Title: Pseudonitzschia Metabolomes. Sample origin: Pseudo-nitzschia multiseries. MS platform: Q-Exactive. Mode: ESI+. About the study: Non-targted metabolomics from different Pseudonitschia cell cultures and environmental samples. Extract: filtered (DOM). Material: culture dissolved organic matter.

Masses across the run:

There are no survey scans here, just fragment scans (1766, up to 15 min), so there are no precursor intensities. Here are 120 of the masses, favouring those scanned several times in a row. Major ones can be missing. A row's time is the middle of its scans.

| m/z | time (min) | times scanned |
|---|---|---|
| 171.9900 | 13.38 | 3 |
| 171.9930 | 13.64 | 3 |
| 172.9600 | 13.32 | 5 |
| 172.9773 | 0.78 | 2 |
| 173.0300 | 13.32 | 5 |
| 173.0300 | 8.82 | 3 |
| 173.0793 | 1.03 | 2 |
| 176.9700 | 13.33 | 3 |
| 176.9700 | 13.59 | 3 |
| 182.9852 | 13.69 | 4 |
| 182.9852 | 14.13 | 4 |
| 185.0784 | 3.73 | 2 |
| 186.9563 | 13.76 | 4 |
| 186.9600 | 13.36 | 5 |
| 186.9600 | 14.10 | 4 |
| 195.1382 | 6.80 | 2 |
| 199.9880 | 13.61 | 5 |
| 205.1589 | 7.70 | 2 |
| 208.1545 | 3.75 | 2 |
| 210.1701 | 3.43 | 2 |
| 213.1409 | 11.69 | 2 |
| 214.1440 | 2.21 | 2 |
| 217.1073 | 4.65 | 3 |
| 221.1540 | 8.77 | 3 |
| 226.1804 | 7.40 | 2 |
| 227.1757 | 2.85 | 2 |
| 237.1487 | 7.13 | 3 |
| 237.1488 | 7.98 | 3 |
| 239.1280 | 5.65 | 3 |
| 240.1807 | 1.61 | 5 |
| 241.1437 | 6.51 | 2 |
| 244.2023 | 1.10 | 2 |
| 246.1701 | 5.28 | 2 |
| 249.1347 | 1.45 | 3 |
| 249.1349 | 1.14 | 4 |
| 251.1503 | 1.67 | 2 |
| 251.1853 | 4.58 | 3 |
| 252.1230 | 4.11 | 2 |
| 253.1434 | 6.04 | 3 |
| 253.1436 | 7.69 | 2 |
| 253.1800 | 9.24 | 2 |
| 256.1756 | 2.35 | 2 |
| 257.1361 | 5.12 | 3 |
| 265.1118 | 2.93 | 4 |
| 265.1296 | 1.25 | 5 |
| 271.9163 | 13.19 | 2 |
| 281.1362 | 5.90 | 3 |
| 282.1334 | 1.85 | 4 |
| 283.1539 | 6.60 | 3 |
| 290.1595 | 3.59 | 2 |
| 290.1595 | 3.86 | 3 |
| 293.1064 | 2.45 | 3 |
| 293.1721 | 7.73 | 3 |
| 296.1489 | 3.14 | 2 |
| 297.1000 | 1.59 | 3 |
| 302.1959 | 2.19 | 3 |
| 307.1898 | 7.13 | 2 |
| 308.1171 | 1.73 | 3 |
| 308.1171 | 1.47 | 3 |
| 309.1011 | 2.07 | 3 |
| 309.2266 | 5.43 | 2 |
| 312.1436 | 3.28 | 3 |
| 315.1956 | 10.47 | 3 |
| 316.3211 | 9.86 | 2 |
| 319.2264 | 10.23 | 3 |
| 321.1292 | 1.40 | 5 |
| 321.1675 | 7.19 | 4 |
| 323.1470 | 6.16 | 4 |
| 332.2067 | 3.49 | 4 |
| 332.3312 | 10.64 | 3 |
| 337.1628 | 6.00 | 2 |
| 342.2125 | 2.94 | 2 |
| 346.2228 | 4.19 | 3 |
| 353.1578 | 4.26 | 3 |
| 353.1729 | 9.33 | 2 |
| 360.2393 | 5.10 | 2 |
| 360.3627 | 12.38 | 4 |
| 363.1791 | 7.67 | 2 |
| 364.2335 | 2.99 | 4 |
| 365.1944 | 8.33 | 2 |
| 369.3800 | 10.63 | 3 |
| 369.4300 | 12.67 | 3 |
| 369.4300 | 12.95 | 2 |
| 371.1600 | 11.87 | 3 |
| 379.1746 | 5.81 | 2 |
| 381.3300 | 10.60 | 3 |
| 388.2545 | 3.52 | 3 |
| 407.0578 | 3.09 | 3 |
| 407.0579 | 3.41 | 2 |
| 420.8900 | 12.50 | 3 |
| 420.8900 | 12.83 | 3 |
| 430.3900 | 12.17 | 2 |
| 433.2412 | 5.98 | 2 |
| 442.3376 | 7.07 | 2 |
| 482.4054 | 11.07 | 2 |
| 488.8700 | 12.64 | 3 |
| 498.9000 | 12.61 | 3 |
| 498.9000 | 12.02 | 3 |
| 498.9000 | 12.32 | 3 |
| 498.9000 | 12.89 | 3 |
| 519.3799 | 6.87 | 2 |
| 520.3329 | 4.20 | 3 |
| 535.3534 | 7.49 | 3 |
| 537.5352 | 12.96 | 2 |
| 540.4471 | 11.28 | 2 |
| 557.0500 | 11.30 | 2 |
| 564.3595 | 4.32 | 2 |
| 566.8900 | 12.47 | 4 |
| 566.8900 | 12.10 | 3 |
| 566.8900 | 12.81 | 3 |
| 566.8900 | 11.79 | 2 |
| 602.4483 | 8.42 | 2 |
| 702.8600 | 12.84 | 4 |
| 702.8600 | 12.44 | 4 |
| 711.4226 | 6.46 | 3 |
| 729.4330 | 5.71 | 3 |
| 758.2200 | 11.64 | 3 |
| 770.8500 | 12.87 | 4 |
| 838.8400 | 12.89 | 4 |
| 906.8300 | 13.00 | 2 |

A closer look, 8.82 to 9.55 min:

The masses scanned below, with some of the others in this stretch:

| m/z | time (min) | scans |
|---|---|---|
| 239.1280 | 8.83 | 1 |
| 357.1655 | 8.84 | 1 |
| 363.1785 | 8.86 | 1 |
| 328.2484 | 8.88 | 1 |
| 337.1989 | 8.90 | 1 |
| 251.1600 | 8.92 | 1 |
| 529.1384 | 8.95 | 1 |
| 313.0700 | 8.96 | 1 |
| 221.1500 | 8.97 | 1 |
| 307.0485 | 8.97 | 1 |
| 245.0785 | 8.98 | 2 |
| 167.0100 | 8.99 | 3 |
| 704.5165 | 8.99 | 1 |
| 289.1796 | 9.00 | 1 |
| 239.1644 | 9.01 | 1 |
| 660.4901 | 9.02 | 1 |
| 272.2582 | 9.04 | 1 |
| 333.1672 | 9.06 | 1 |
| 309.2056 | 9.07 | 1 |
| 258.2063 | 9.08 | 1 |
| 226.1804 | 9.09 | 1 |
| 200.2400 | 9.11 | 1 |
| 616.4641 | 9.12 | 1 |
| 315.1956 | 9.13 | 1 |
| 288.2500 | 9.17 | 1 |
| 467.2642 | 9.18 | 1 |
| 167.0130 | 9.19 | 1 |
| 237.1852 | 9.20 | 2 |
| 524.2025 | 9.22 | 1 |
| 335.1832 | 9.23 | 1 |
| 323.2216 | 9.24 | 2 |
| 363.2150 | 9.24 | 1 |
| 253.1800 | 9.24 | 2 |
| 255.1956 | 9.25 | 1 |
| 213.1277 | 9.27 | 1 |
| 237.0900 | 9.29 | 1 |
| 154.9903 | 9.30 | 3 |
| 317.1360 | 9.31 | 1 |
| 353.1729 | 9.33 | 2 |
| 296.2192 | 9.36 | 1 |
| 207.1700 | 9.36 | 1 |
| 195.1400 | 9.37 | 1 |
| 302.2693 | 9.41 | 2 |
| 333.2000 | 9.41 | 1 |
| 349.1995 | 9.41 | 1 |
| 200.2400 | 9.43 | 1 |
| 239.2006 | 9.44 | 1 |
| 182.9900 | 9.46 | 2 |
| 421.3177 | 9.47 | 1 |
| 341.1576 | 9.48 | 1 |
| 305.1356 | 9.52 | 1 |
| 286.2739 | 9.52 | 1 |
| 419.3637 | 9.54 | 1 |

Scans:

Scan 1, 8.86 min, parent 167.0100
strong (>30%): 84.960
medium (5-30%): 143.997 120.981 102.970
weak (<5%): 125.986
Likely calcium adduct ion: CaC3H8N2O2Na+.

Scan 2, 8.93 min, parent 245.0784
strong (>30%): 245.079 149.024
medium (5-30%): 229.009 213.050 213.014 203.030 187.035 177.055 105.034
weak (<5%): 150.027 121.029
Likely Diethyl phthalate, CCOC(=O)c1ccccc1C(=O)OCC (C12H14O4, [M+Na]+). Likely class: Benzene and substituted derivatives.
Structure candidates for C12H14O4 [M+Na]+, most likely first:
- 0.80 Diethyl phthalate, CCOC(=O)c1ccccc1C(=O)OCC
- 0.09 3,3-diethoxy-2-benzofuran-1-one, CCOC1(OCC)OC(=O)c2ccccc21
- 0.04 diethyl benzene-1,4-dicarboxylate, CCOC(=O)c1ccc(C(=O)OCC)cc1
- 0.03 diethyl (2E,6E)-octa-2,6-dien-4-ynedioate, CCOC(=O)C=CC#CC=CC(=O)OCC
- 0.04 not listed
Fragment ions:
- 245.079 C12H14NaO4+ precursor
- 177.055 C10H9O3+ from *C(=O)c1ccccc1C(=O)OCC
- 149.024 C8H5O3+
- 105.034 C7H5O+ benzoyl

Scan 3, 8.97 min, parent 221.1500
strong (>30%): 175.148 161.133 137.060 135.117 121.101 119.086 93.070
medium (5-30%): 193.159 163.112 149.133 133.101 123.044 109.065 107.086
Not annotated.

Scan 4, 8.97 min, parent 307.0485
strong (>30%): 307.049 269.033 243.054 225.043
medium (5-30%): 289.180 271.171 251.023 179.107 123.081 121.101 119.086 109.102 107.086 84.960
Likely metal adduct ion. A better scan would help confirm this.

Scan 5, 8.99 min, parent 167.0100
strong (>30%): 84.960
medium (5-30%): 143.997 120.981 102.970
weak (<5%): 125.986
Likely calcium adduct ion: CaC3H8N2O2Na+.

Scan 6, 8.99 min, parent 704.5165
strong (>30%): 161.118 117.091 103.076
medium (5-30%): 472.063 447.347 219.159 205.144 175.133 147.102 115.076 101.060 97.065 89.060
Ion C34H74NO13+, likely [M+NH4]+ of C34H70O13; structure open. Likely class: Organooxygen compounds.
Fragment ions:
- 219.159 C11H23O4+
- 205.144 C10H21O4+
- 175.133 C9H19O3+
- 161.118 C8H17O3+
- 147.102 C7H15O3+
- 117.091 C6H13O2+
- 115.076 C6H11O2+
- 103.076 C5H11O2+
- 101.060 C5H9O2+
- 97.065 C6H9O+
- 89.060 C4H9O2+

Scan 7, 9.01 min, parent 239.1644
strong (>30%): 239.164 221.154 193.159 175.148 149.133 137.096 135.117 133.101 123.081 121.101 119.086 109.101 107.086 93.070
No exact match. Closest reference: 5-hydroxyculmorin, CC1(C)C(O)CCC2(C)C3C(O)CC2(C)C(O)C31 ([M+H-H2O]+ 237.1849), shifted by +1.9793 (+O -CH2). That gives C14H23O3+. Treat the relationship as a lead only.
Fragment ions:
- 239.164 C14H23O3+ precursor
- 221.154 C14H21O2+
- 193.159 C13H21O+
- 175.148 C13H19+
- 149.133 C11H17+
- 137.096 C9H13O+
- 135.117 C10H15+
- 133.101 C10H13+
- 123.081 C8H11O+
- 121.101 C9H13+
- 119.086 C9H11+
- 109.101 C8H13+
- 107.086 C8H11+
- 93.070 C7H9+

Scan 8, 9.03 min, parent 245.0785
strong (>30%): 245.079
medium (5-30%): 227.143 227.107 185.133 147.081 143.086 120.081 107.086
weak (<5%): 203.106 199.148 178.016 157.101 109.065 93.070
Small ions: 143.086 C11H11+, 109.065 C7H9O+, 107.086 C8H11+, 93.070 C7H9+.

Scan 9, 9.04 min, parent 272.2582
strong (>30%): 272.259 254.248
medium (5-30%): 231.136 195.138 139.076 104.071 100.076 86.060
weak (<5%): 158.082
Ion C16H34NO2+, likely [M+H]+ of C16H33NO2; structure open.
Structure candidates for C16H33NO2 [M+H]+, most likely first:
- 0.11 CCCCCCCCCCCCN1CCOC(O)C1 (in silico)
- 0.89 not listed
Fragment ions:
- 272.259 C16H34NO2+ precursor
- 254.248 C16H32NO+
- 104.071 C4H10NO2+
- 100.076 C5H10NO+
- 86.060 C4H8NO+

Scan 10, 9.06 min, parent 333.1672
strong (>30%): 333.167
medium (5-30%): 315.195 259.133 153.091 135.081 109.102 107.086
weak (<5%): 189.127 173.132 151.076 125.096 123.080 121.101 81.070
Ion C17H26NaO5+, likely [M+Na]+ of C17H26O5; structure open. This ion alone may not settle the call.
Fragment ions:
- 333.167 C17H26NaO5+ precursor
- 259.133 C16H19O3+
- 189.127 C13H17O+
- 173.132 C13H17+
- 153.091 C9H13O2+
- 151.076 C9H11O2+
- 135.081 C9H11O+
- 125.096 C8H13O+
- 123.080 C8H11O+
- 121.101 C9H13+
- 109.102 C8H13+
- 107.086 C8H11+
- 81.070 C6H9+

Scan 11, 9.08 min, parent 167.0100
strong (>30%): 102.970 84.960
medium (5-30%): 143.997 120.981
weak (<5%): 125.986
Likely calcium adduct ion: CaC3H8N2O2Na+.

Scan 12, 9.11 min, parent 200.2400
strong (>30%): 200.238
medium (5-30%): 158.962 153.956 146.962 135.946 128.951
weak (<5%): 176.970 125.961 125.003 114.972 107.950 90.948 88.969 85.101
Likely inorganic or metal-containing ion.

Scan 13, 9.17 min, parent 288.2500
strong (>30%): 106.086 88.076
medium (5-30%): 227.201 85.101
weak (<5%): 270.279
Small ions: 88.076 C4H10NO+, 85.101 C6H13+.

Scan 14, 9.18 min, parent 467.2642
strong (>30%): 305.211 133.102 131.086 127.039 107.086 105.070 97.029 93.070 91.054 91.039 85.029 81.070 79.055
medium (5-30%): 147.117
Likely the lipid MGMG 16:4 (C25H40O9, [M+H-H2O]+).
Fragment ions:
- 305.211 C19H29O3+
- 147.117 C11H15+
- 133.102 C10H13+
- 131.086 C10H11+
- 127.039 C6H7O3+
- 107.086 C8H11+
- 105.070 C8H9+
- 97.029 C5H5O2+
- 93.070 C7H9+
- 91.054 C7H7+
- 91.039 C3H7O3+
- 85.029 C4H5O2+
- 81.070 C6H9+
- 79.055 C6H7+

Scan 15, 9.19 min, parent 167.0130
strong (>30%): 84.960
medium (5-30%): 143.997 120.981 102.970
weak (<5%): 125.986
Likely inorganic or metal-containing ion.

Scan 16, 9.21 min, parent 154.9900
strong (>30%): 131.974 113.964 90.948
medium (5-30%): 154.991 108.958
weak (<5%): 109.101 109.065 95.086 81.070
Likely iron adduct ion: FeC4H7N2O+.

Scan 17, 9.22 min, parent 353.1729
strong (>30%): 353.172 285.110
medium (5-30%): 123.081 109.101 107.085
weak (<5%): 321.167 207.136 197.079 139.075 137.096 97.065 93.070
Best ion formula, uncertain: C20H26NaO4+.
Fragment ions:
- 353.172 C20H26NaO4+ precursor
- 285.110 C15H18NaO4+
- 123.081 C8H11O+
- 109.101 C8H13+
- 107.085 C8H11+
- 93.070 C7H9+

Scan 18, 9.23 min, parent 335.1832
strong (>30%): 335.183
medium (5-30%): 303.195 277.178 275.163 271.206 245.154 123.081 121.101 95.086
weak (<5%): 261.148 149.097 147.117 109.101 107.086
[M+Na]+ of C17H28O5; best candidate, uncertain: Arteether, CCOC1OC2OC3(C)CCC4C(C)CCC(C1C)C24OO3.
Structure candidates for C17H28O5 [M+Na]+, most likely first:
- 0.57 Arteether, CCOC1OC2OC3(C)CCC4C(C)CCC(C1C)C24OO3
- 0.04 CC(=O)OC1C(C(C)C)C2C(C(C)=O)CCC2C(C)(O)C1O
- 0.03 4beta-acetoxy-9beta-10beta-15alpha-trihydroxyprobotrydial, CC(=O)OC1CC(C)C2C(O)C(O)C3(C)CC(C)(C)C1C23O
- 0.36 not listed
Fragment ions:
- 335.183 C17H28NaO5+ precursor
- 277.178 C15H26NaO3+
- 275.163 C15H24NaO3+
- 261.148 C16H21O3+
- 245.154 C16H21O2+
- 149.097 C10H13O+
- 147.117 C11H15+
- 123.081 C8H11O+
- 121.101 C9H13+
- 109.101 C8H13+
- 107.086 C8H11+
- 95.086 C7H11+

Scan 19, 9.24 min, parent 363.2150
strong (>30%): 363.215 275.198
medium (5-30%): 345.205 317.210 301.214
Ion C19H32NaO5+, likely [M+Na]+ of C19H32O5; structure open.
Fragment ions:
- 363.215 C19H32NaO5+ precursor
- 345.205 C19H30NaO4+
- 317.210 C18H30NaO3+
- 301.214 C18H30NaO2+
- 275.198 C16H28NaO2+

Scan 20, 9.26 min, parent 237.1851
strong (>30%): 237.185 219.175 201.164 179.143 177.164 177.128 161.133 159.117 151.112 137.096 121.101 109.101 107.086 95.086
The ion is C15H25O2+.
Fragment ions:
- 237.185 C15H25O2+ precursor
- 219.175 C15H23O+
- 201.164 C15H21+
- 179.143 C12H19O+
- 177.164 C13H21+
- 177.128 C12H17O+
- 161.133 C12H17+
- 159.117 C12H15+
- 151.112 C10H15O+
- 137.096 C9H13O+
- 121.101 C9H13+
- 109.101 C8H13+
- 107.086 C8H11+
- 95.086 C7H11+

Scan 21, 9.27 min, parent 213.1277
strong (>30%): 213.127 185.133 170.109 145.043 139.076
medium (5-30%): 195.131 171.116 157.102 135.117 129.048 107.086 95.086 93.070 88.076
The ion is C15H17O+.
Fragment ions:
- 213.127 C15H17O+ precursor
- 185.133 C14H17+
- 171.116 C13H15+
- 170.109 C13H14+•
- 157.102 C12H13+
- 107.086 C8H11+
- 95.086 C7H11+
- 93.070 C7H9+

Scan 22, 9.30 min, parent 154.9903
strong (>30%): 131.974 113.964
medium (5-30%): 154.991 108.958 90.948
Likely iron adduct ion: FeC4H7N2O+.

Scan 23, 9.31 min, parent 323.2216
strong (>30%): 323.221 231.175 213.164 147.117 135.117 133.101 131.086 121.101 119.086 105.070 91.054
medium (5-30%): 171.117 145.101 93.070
The ion is C19H31O4+.
Fragment ions:
- 323.221 C19H31O4+ precursor
- 231.175 C16H23O+
- 213.164 C16H21+
- 171.117 C13H15+
- 147.117 C11H15+
- 145.101 C11H13+
- 135.117 C10H15+
- 133.101 C10H13+
- 131.086 C10H11+
- 121.101 C9H13+
- 119.086 C9H11+
- 105.070 C8H9+
- 93.070 C7H9+
- 91.054 C7H7+

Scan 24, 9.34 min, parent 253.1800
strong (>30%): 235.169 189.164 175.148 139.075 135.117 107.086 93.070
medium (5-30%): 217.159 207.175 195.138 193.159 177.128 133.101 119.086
Ion C15H25O3+, likely [M+H]+ of C15H24O3; structure open.
Fragment ions:
- 235.169 C15H23O2+
- 217.159 C15H21O+
- 207.175 C14H23O+
- 195.138 C12H19O2+
- 193.159 C13H21O+
- 189.164 C14H21+
- 177.128 C12H17O+
- 175.148 C13H19+
- 139.075 C8H11O2+
- 135.117 C10H15+
- 133.101 C10H13+
- 119.086 C9H11+
- 107.086 C8H11+
- 93.070 C7H9+

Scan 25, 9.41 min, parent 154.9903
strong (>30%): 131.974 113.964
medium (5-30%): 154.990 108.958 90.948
Likely iron adduct ion: FeC4H7N2O+.

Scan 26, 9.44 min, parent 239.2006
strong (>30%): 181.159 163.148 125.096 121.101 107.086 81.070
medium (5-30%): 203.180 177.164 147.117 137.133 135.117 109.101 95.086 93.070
The ion is C15H27O2+.
Fragment ions:
- 203.180 C15H23+
- 181.159 C12H21O+
- 177.164 C13H21+
- 163.148 C12H19+
- 137.133 C10H17+
- 135.117 C10H15+
- 125.096 C8H13O+
- 121.101 C9H13+
- 109.101 C8H13+
- 107.086 C8H11+
- 95.086 C7H11+
- 93.070 C7H9+
- 81.070 C6H9+

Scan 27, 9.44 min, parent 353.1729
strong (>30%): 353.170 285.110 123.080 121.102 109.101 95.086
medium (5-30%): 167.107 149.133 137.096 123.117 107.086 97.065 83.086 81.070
Precursor loses C5H8 to 285.110. Small ions: 149.133 C11H17+, 137.096 C9H13O+, 123.117 C9H15+, 123.080 C8H11O+, 121.102 C9H13+, 109.101 C8H13+, 107.086 C8H11+, 97.065 C6H9O+, 95.086 C7H11+, 83.086 C6H11+, 81.070 C6H9+. Candidate ion formulas, none certain: C15H30O7P+ 0.40; C20H26NaO4+ 0.11.

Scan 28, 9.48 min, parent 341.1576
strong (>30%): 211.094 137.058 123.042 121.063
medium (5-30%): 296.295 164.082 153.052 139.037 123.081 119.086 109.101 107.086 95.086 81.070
Best ion formula, uncertain: C15H26NaO7+.
Fragment ions:
- 211.094 C9H16NaO4+
- 153.052 C6H10NaO3+
- 139.037 C5H8NaO3+
- 137.058 C6H10NaO2+
- 123.081 C8H11O+
- 123.042 C5H8NaO2+
- 121.063 C6H10NaO+
- 119.086 C9H11+
- 109.101 C8H13+
- 107.086 C8H11+
- 95.086 C7H11+
- 81.070 C6H9+

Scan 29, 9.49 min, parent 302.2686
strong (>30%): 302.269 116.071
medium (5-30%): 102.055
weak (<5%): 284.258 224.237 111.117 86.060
[M+H]+ of C17H35NO3; probably CCCCCCCCCCCCCNC(C(=O)O)C(C)O or a near isomer.
Fragment ions:
- 302.269 C17H36NO3+ precursor
- 284.258 C17H34NO2+
- 224.237 C15H30N+
- 116.071 C5H10NO2+
- 111.117 C8H15+
- 102.055 C4H8NO2+
- 86.060 C4H8NO+

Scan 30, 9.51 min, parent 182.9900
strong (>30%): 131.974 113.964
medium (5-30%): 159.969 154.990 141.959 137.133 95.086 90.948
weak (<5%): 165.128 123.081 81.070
Likely inorganic or metal-containing ion.

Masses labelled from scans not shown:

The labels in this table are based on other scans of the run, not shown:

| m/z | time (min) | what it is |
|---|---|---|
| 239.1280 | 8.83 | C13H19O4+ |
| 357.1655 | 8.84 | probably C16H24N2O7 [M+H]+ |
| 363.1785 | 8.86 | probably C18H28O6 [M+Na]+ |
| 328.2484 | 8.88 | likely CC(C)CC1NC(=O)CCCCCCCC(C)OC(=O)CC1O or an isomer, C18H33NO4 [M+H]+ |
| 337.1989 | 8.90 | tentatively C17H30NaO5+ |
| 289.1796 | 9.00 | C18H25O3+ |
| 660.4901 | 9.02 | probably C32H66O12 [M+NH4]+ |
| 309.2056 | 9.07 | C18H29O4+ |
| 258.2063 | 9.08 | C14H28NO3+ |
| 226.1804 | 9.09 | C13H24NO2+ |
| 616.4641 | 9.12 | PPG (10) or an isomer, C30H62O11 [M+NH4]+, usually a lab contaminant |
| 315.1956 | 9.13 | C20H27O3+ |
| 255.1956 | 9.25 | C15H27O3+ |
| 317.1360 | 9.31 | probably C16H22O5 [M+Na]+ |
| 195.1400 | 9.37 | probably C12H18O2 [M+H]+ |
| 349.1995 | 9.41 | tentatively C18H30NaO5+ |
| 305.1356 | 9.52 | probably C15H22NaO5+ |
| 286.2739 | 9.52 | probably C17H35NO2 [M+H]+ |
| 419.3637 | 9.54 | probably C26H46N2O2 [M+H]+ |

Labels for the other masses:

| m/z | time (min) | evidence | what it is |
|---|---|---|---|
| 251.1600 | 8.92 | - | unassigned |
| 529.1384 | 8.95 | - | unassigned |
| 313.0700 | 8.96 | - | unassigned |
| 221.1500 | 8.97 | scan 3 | unassigned |
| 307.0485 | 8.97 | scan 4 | probably a metal adduct ion |
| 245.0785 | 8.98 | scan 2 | likely Diethyl phthalate, C12H14O4 [M+Na]+, usually a lab contaminant |
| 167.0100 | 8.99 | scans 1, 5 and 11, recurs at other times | probably a calcium adduct ion (perhaps background, or a peak's tail) |
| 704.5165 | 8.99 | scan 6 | probably C34H70O13 [M+NH4]+ |
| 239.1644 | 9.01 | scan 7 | C14H23O3+ |
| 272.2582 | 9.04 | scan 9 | probably C16H33NO2 [M+H]+ |
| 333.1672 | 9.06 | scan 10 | probably C17H26O5 [M+Na]+ |
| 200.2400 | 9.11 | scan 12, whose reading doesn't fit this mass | unassigned |
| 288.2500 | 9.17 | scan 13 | unassigned |
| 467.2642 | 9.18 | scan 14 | likely MGMG 16:4, C25H40O9 [M+H-H2O]+ |
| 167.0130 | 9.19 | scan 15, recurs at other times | probably an inorganic or metal-containing ion (perhaps background, or a peak's tail) |
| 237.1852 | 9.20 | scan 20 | C15H25O2+ |
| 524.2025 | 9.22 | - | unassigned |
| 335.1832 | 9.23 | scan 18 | tentatively Arteether, C17H28O5 [M+Na]+ |
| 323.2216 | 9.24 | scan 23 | C19H31O4+ |
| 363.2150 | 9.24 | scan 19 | probably C19H32O5 [M+Na]+ |
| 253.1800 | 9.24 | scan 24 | probably C15H24O3 [M+H]+ |
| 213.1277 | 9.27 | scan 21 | C15H17O+ |
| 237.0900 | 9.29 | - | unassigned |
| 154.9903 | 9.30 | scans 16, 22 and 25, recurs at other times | probably an iron adduct ion (perhaps background, or a peak's tail) |
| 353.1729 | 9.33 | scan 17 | tentatively C20H26NaO4+ |
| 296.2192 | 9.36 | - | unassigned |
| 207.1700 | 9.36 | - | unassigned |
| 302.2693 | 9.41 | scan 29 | likely CCCCCCCCCCCCCNC(C(=O)O)C(C)O or an isomer, C17H35NO3 [M+H]+ |
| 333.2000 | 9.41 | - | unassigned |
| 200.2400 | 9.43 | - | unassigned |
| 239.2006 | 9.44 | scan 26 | C15H27O2+ |
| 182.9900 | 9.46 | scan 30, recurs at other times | probably an inorganic or metal-containing ion (perhaps background, or a peak's tail) |
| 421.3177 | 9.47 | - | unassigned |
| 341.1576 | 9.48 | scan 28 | tentatively C15H26NaO7+ |